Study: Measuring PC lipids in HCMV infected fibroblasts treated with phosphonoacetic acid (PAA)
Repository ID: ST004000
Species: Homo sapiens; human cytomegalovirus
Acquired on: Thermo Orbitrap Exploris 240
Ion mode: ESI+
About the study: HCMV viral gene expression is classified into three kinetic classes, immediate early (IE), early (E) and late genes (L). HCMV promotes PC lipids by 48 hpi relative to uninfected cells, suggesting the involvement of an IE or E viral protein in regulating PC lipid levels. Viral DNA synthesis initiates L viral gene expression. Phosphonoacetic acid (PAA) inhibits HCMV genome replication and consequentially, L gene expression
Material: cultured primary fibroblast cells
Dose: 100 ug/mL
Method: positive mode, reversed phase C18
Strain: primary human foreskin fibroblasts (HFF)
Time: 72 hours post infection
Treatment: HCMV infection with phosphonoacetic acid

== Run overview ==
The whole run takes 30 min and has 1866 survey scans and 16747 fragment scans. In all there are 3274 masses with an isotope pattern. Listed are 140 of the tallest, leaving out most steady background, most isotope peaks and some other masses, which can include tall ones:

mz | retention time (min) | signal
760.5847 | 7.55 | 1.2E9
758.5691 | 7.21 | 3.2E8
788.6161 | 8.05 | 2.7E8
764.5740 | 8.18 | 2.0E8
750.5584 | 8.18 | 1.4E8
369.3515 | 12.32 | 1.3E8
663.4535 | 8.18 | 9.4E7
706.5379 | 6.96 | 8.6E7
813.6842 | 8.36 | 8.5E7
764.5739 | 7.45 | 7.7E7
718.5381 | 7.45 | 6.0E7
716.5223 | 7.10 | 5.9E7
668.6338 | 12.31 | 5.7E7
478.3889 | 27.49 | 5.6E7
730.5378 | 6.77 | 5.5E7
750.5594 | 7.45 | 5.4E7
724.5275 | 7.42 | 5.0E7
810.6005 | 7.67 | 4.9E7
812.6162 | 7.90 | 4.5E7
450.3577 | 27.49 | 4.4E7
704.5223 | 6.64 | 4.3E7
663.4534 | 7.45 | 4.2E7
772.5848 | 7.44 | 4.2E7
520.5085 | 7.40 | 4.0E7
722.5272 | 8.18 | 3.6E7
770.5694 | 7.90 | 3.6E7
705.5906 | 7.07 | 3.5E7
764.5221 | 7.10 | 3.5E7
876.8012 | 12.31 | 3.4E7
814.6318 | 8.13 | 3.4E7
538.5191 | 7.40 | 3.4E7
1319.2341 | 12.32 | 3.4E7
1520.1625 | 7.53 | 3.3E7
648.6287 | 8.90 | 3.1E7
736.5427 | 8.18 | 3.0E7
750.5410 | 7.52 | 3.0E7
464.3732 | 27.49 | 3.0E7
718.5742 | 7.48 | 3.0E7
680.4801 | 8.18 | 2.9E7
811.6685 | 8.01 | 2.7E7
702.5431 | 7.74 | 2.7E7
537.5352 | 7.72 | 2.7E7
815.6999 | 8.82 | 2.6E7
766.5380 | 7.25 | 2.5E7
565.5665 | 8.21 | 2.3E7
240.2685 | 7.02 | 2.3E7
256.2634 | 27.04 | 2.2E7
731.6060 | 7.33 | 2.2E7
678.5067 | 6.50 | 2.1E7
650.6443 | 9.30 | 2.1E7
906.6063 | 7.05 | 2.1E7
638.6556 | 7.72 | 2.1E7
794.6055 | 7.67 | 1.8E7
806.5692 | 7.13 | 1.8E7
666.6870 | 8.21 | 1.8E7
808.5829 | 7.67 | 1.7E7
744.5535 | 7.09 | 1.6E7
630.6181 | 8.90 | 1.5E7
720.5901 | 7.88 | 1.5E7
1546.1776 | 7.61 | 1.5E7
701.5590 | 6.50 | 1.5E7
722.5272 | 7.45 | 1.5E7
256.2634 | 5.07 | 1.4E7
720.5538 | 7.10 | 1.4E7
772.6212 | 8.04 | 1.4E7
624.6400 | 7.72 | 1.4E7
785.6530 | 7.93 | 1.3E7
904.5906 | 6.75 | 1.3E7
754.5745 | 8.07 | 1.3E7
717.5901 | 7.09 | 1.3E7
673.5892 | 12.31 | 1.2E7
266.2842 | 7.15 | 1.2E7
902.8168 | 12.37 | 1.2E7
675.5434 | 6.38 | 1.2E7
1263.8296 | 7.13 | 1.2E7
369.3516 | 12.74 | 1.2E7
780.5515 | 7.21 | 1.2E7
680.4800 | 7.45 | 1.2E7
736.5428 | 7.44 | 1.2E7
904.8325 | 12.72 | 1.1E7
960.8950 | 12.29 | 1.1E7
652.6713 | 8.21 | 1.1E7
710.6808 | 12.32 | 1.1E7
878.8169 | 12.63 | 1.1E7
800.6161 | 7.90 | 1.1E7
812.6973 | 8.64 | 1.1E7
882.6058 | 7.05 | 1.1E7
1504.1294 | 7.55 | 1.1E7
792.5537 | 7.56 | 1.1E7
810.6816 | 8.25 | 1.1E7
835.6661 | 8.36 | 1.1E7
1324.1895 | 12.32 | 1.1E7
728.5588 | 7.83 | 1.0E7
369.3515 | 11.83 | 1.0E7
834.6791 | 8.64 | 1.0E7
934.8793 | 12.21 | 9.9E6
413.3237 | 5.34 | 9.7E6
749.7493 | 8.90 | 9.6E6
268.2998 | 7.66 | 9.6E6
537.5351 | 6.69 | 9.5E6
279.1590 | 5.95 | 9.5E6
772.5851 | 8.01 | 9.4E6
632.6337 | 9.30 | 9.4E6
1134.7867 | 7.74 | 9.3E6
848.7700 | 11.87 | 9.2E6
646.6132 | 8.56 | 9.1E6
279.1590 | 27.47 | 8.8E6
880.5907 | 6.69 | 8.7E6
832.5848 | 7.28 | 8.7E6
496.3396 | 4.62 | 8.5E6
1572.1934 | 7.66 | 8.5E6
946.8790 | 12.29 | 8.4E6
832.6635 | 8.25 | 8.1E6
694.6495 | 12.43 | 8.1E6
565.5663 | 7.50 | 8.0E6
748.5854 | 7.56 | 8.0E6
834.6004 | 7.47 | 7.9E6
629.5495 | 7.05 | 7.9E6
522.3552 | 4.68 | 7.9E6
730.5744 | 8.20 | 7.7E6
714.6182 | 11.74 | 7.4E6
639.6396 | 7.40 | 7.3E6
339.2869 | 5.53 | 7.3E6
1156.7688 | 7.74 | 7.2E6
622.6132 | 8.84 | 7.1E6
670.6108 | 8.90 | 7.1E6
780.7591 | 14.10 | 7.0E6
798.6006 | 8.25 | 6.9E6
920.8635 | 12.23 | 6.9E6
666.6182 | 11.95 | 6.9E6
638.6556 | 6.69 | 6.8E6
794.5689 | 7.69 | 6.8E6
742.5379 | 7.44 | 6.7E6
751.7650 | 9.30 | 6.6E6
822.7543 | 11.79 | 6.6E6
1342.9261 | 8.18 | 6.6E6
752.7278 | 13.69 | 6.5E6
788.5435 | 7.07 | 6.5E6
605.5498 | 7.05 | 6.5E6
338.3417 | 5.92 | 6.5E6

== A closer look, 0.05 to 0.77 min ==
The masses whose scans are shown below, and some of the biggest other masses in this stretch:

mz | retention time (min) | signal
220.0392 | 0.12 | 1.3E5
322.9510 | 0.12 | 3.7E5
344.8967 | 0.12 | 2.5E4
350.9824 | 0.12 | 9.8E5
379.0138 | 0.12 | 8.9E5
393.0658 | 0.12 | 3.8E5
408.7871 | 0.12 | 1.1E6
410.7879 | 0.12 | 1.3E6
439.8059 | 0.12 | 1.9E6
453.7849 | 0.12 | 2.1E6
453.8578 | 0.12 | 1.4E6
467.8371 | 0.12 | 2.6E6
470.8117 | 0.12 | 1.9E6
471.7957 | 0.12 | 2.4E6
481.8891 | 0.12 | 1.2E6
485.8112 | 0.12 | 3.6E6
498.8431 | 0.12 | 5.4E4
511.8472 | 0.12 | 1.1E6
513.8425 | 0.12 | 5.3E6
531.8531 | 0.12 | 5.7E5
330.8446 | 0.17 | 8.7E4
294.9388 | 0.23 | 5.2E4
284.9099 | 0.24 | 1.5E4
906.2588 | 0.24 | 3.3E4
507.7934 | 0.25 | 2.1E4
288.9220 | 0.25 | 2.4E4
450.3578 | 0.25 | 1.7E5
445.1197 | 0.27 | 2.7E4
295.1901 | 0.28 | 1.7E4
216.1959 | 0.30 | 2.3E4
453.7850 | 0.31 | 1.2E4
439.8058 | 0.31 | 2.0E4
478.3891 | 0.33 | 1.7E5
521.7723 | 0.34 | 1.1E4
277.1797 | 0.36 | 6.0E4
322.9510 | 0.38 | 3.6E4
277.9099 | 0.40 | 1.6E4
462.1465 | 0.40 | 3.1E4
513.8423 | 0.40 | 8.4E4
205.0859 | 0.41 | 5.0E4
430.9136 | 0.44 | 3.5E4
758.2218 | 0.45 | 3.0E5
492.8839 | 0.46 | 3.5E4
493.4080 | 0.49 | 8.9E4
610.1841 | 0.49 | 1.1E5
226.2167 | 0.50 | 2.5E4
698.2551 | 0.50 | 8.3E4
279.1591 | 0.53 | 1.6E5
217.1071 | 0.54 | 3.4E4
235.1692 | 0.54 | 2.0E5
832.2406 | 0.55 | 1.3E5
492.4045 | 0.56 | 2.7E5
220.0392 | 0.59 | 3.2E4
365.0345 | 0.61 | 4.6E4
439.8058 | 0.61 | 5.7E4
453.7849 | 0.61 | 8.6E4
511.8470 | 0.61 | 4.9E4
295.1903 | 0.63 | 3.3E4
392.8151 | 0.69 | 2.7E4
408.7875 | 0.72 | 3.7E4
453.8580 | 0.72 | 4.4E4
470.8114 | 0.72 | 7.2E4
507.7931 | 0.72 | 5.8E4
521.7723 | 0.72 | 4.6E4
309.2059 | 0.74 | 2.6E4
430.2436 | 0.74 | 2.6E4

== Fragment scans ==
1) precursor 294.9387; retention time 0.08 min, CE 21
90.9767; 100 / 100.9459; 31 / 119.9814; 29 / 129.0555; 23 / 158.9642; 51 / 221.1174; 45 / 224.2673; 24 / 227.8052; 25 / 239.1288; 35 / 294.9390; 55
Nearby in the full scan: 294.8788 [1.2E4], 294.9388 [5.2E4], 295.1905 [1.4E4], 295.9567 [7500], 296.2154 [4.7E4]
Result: Reads as salt cluster ion. This scan alone may not settle the call.

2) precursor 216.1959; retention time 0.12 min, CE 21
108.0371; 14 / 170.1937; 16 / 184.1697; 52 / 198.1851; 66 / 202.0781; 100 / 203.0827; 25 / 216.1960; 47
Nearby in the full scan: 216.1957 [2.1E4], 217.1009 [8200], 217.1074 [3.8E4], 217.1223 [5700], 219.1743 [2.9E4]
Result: Composition C12H26NO2+; not identified further.

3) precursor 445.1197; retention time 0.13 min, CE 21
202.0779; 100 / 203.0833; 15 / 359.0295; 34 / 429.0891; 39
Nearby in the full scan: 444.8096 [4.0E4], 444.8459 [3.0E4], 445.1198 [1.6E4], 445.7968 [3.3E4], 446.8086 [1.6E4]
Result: Reads as siloxane background ion. This scan alone may not settle the call. The spectrum may be mixed.

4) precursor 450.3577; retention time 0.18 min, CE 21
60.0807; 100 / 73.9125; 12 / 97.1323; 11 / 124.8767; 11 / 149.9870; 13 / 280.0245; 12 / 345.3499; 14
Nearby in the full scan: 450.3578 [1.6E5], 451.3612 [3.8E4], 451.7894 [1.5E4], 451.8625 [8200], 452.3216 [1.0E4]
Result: Ion formula probably C27H48NO4+.
Assigned peaks:
60.0807 C3H10N+

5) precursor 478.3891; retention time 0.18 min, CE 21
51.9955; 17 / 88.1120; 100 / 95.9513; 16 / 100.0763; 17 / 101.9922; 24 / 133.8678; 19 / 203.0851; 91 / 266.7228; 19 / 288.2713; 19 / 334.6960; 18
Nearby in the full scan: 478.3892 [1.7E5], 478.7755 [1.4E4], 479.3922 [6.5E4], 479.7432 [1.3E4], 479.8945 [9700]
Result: Ion formula probably C29H52NO4+.

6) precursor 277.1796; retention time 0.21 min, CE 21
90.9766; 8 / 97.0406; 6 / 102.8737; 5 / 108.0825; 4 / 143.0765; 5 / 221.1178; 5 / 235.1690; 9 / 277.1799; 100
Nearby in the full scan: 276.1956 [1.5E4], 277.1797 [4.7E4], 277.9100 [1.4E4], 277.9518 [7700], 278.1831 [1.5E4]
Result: Ion formula probably C17H25O3+. This scan alone may not settle the call.

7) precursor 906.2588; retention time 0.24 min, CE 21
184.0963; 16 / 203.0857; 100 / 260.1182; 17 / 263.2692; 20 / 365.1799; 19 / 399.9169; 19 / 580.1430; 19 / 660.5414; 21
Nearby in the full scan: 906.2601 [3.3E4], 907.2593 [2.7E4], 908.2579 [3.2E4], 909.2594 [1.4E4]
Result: Reads as siloxane background ion. This scan alone may not settle the call.

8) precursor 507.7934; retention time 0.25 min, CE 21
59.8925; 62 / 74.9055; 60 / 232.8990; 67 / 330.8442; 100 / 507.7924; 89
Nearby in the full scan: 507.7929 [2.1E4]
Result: Reads as inorganic or metal-containing ion.

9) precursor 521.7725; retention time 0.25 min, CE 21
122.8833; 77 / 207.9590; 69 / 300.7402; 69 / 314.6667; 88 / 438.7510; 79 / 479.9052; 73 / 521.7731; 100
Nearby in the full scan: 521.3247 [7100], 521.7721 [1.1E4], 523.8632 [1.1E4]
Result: Reads as inorganic or metal-containing ion.

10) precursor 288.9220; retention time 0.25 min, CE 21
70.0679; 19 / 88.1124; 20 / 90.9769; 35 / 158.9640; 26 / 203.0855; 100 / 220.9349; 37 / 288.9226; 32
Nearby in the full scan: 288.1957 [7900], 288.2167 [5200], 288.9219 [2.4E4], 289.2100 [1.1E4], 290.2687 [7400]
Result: Reads as inorganic or metal-containing ion.

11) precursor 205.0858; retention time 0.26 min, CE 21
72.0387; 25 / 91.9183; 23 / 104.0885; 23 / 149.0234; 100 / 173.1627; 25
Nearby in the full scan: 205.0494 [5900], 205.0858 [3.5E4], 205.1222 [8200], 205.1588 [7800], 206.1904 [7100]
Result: Ion C12H13O3+, likely [M+H]+ of C12H12O3; structure open.
Assigned peaks:
149.0234 C8H5O3+ (C4H8 lost)

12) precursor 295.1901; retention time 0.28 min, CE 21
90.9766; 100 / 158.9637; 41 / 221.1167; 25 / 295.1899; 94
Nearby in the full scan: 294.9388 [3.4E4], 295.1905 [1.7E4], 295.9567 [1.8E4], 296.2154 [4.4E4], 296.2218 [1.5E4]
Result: Ion formula probably C17H27O4+. This ion alone may not settle the call. The spectrum may be mixed.

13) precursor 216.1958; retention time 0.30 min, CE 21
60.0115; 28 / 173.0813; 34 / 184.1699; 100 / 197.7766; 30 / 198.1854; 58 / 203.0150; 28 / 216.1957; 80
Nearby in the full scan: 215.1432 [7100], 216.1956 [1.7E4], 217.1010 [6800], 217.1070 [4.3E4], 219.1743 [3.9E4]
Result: Ion C12H26NO2+, likely [M+H]+ of C12H25NO2; structure open. This scan alone may not settle the call.
Assigned peaks:
216.1957 C12H26NO2+ precursor
198.1854 C12H24NO+ (H2O lost)
184.1699 C11H22NO+ (CH4O lost)

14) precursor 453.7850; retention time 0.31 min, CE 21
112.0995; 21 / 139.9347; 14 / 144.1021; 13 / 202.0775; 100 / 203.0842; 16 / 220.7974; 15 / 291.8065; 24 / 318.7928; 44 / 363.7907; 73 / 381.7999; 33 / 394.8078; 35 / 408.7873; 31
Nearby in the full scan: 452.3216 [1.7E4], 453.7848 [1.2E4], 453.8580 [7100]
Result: Reads as inorganic or metal-containing ion.

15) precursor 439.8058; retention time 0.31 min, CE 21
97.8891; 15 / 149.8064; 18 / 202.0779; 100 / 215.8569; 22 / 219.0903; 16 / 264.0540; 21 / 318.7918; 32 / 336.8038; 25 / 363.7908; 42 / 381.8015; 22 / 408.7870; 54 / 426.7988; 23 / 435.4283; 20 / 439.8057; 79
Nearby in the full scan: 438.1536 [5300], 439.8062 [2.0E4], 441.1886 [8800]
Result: Reads as inorganic or metal-containing ion.

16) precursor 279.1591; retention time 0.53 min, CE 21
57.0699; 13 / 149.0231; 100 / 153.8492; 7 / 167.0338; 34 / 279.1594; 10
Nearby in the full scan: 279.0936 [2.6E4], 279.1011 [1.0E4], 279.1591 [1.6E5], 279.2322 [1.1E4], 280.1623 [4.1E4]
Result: [M+H]+ of C16H22O4; best candidate, uncertain: MEHP, CCCCC(CC)COC(=O)c1ccccc1C(=O)O. Likely class: Benzene and substituted derivatives.
Assigned peaks:
279.1594 C16H23O4+ precursor
167.0338 C8H7O4+
149.0231 C8H5O3+
57.0699 C4H9+
Possible structures for C16H22O4 [M+H]+ (probability):
MEHP, CCCCC(CC)COC(=O)c1ccccc1C(=O)O 67%
Octyl hydrogen phthalate, CCCCCCCCOC(=O)c1ccccc1C(=O)O 4%
not listed 29%

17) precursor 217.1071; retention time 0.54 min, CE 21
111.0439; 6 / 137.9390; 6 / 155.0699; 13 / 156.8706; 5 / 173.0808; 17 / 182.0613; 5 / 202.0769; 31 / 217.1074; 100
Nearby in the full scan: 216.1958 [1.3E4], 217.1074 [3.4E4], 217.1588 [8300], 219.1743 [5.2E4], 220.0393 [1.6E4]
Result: Ion formula probably C10H17O5+. The call may need more than this one scan.

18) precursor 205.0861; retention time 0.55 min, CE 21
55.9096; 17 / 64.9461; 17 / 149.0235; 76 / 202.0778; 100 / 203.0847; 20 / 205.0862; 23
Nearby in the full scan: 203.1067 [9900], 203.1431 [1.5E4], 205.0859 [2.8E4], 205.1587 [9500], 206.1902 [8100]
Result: Ion formula probably C12H13O3+. This scan alone may not settle the call.

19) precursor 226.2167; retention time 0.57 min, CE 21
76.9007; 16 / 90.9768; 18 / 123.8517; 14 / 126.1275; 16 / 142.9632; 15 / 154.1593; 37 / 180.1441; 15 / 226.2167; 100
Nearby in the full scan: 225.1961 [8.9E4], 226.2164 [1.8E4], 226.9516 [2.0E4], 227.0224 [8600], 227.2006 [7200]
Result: Ion formula probably C14H28NO+. The call may need more than this one scan.

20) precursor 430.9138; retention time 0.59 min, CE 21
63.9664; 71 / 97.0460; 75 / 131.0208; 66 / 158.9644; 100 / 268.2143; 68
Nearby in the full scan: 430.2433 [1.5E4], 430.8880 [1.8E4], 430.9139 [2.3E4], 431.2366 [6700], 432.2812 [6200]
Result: Reads as salt cluster ion. This scan alone may not settle the call. The spectrum may be mixed.

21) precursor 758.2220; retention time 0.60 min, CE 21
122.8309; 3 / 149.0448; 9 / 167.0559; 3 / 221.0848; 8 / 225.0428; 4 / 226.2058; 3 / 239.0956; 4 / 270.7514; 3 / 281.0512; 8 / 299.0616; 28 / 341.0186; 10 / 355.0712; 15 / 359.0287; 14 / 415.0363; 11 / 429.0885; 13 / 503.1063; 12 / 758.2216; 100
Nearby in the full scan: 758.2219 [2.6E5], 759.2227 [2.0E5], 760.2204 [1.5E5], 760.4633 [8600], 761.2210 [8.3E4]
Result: Unknown.

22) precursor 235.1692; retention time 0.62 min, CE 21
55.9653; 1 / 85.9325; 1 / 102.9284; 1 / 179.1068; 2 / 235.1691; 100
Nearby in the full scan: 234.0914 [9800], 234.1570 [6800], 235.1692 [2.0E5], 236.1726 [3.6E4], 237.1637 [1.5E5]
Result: Ion formula probably C15H23O2+.

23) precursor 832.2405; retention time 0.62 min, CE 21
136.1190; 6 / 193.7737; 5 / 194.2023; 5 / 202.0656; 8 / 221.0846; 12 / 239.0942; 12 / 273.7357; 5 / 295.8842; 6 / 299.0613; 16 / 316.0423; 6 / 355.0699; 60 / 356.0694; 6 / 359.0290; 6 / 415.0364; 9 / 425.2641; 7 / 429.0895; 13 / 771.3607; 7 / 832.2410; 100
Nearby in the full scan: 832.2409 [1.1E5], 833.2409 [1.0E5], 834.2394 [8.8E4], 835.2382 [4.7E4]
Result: Reads as siloxane background ion.

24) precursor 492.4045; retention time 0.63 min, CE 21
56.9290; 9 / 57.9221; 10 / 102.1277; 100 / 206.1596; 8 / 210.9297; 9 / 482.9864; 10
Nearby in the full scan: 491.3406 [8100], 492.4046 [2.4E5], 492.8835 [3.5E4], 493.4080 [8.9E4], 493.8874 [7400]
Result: Tentatively CCCCCCNC(=O)CCC(C)C1CCC2C3C(O)CC4CC(O)CCC4(C)C3CC(O)C12C or a related isomer (C30H53NO4, [M+H]+). This scan alone may not settle the call.
Assigned peaks:
102.1277 C6H16N+
Possible structures for C30H53NO4 [M+H]+ (probability):
CCCCCCNC(=O)CCC(C)C1CCC2C3C(O)CC4CC(O)CCC4(C)C3CC(O)C12C 36%
CCCCCCNC(=O)CCC(C)C1CCC2C3C(O)C(O)C4CC(O)CCC4(C)C3CCC12C (in silico) 5%
not listed 59%

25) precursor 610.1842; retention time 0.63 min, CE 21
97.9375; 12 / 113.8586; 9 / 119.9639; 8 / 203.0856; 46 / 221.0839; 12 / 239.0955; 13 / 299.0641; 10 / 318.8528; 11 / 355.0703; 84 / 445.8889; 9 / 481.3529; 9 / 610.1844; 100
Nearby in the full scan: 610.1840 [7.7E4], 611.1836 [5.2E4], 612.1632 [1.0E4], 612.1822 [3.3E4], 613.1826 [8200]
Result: Reads as siloxane background ion. This scan alone may not settle the call.

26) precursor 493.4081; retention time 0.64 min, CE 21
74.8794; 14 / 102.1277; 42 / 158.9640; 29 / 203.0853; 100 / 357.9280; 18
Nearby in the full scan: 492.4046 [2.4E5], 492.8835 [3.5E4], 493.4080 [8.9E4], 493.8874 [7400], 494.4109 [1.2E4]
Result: Ion formula probably C30H54NO4+. What was isolated is the M+1 isotope of that ion.

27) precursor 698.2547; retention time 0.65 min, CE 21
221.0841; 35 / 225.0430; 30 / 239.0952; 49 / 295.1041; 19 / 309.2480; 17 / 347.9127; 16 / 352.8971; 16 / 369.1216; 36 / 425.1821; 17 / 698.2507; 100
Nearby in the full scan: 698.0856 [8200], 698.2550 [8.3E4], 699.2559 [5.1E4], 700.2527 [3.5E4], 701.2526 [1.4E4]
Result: Reads as siloxane background ion. This scan alone may not settle the call.

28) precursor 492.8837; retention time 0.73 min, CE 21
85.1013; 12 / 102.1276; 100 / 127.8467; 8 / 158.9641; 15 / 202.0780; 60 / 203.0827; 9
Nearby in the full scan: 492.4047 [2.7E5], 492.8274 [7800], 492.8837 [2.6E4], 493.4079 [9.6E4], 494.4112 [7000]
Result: No confident match or formula. The spectrum may be mixed.

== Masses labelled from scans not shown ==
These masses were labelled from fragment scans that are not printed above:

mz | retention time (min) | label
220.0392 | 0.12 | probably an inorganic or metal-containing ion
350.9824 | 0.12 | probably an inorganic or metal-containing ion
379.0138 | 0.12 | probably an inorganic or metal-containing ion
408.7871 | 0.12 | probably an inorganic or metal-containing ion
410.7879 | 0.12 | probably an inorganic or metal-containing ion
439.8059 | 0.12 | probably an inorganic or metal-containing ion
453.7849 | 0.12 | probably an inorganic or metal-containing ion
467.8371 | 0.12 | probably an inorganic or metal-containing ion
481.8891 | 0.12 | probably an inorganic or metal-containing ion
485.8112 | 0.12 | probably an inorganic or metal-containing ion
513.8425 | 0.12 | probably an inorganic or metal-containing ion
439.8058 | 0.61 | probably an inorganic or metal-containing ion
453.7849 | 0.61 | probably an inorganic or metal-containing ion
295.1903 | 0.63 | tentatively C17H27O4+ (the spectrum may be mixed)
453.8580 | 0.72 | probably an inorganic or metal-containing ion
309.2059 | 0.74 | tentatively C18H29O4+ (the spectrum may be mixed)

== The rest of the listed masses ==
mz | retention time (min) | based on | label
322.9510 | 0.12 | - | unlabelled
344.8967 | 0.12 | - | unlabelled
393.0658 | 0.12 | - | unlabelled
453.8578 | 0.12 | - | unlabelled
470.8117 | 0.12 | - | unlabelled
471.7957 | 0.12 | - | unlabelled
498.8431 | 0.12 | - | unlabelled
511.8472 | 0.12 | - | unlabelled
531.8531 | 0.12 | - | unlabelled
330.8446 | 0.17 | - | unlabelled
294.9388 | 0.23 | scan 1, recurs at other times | probably a salt cluster ion (perhaps background, or a peak's tail)
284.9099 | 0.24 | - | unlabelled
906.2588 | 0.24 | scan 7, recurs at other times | probably a siloxane background ion (perhaps background, or a peak's tail)
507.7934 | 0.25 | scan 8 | probably an inorganic or metal-containing ion
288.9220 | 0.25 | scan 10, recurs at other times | probably an inorganic or metal-containing ion (perhaps background, or a peak's tail)
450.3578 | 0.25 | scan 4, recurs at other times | tentatively C27H48NO4+ (perhaps background, or a peak's tail)
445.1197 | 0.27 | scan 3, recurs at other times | probably a siloxane background ion (perhaps background, or a peak's tail)
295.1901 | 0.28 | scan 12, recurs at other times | tentatively C17H27O4+ (the spectrum may be mixed) (perhaps background, or a peak's tail)
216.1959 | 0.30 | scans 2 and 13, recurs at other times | probably C12H25NO2 [M+H]+ (perhaps background, or a peak's tail)
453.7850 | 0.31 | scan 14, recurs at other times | probably an inorganic or metal-containing ion (perhaps background, or a peak's tail)
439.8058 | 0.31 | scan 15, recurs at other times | probably an inorganic or metal-containing ion (perhaps background, or a peak's tail)
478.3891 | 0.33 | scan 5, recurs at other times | tentatively C29H52NO4+ (perhaps background, or a peak's tail)
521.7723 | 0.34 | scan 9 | probably an inorganic or metal-containing ion
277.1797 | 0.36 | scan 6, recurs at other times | tentatively C17H25O3+ (perhaps background, or a peak's tail)
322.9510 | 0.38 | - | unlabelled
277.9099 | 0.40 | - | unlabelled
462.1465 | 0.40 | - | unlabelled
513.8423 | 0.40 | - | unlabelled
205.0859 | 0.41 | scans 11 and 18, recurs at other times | probably C12H12O3 [M+H]+ (perhaps background, or a peak's tail)
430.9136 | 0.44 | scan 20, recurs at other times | probably a salt cluster ion (perhaps background, or a peak's tail)
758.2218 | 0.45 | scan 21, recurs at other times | unlabelled (perhaps background, or a peak's tail)
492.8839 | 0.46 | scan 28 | unlabelled
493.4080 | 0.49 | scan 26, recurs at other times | perhaps an isotope peak of C30H54NO4+ (perhaps background, or a peak's tail)
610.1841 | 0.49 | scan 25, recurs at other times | probably a siloxane background ion (perhaps background, or a peak's tail)
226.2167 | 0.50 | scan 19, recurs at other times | tentatively C14H28NO+ (perhaps background, or a peak's tail)
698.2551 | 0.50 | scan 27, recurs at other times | probably a siloxane background ion (perhaps background, or a peak's tail)
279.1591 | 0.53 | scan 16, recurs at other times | tentatively MEHP, C16H22O4 [M+H]+, usually a lab contaminant (perhaps background, or a peak's tail)
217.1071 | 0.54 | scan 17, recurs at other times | tentatively C10H17O5+ (perhaps background, or a peak's tail)
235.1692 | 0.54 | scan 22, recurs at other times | tentatively C15H23O2+ (perhaps background, or a peak's tail)
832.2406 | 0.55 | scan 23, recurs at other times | probably a siloxane background ion (perhaps background, or a peak's tail)
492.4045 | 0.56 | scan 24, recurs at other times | tentatively CCCCCCNC(=O)CCC(C)C1CCC2C3C(O)CC4CC(O)CCC4(C)C3CC(O)C12C or an isomer, C30H53NO4 [M+H]+ (perhaps background, or a peak's tail)
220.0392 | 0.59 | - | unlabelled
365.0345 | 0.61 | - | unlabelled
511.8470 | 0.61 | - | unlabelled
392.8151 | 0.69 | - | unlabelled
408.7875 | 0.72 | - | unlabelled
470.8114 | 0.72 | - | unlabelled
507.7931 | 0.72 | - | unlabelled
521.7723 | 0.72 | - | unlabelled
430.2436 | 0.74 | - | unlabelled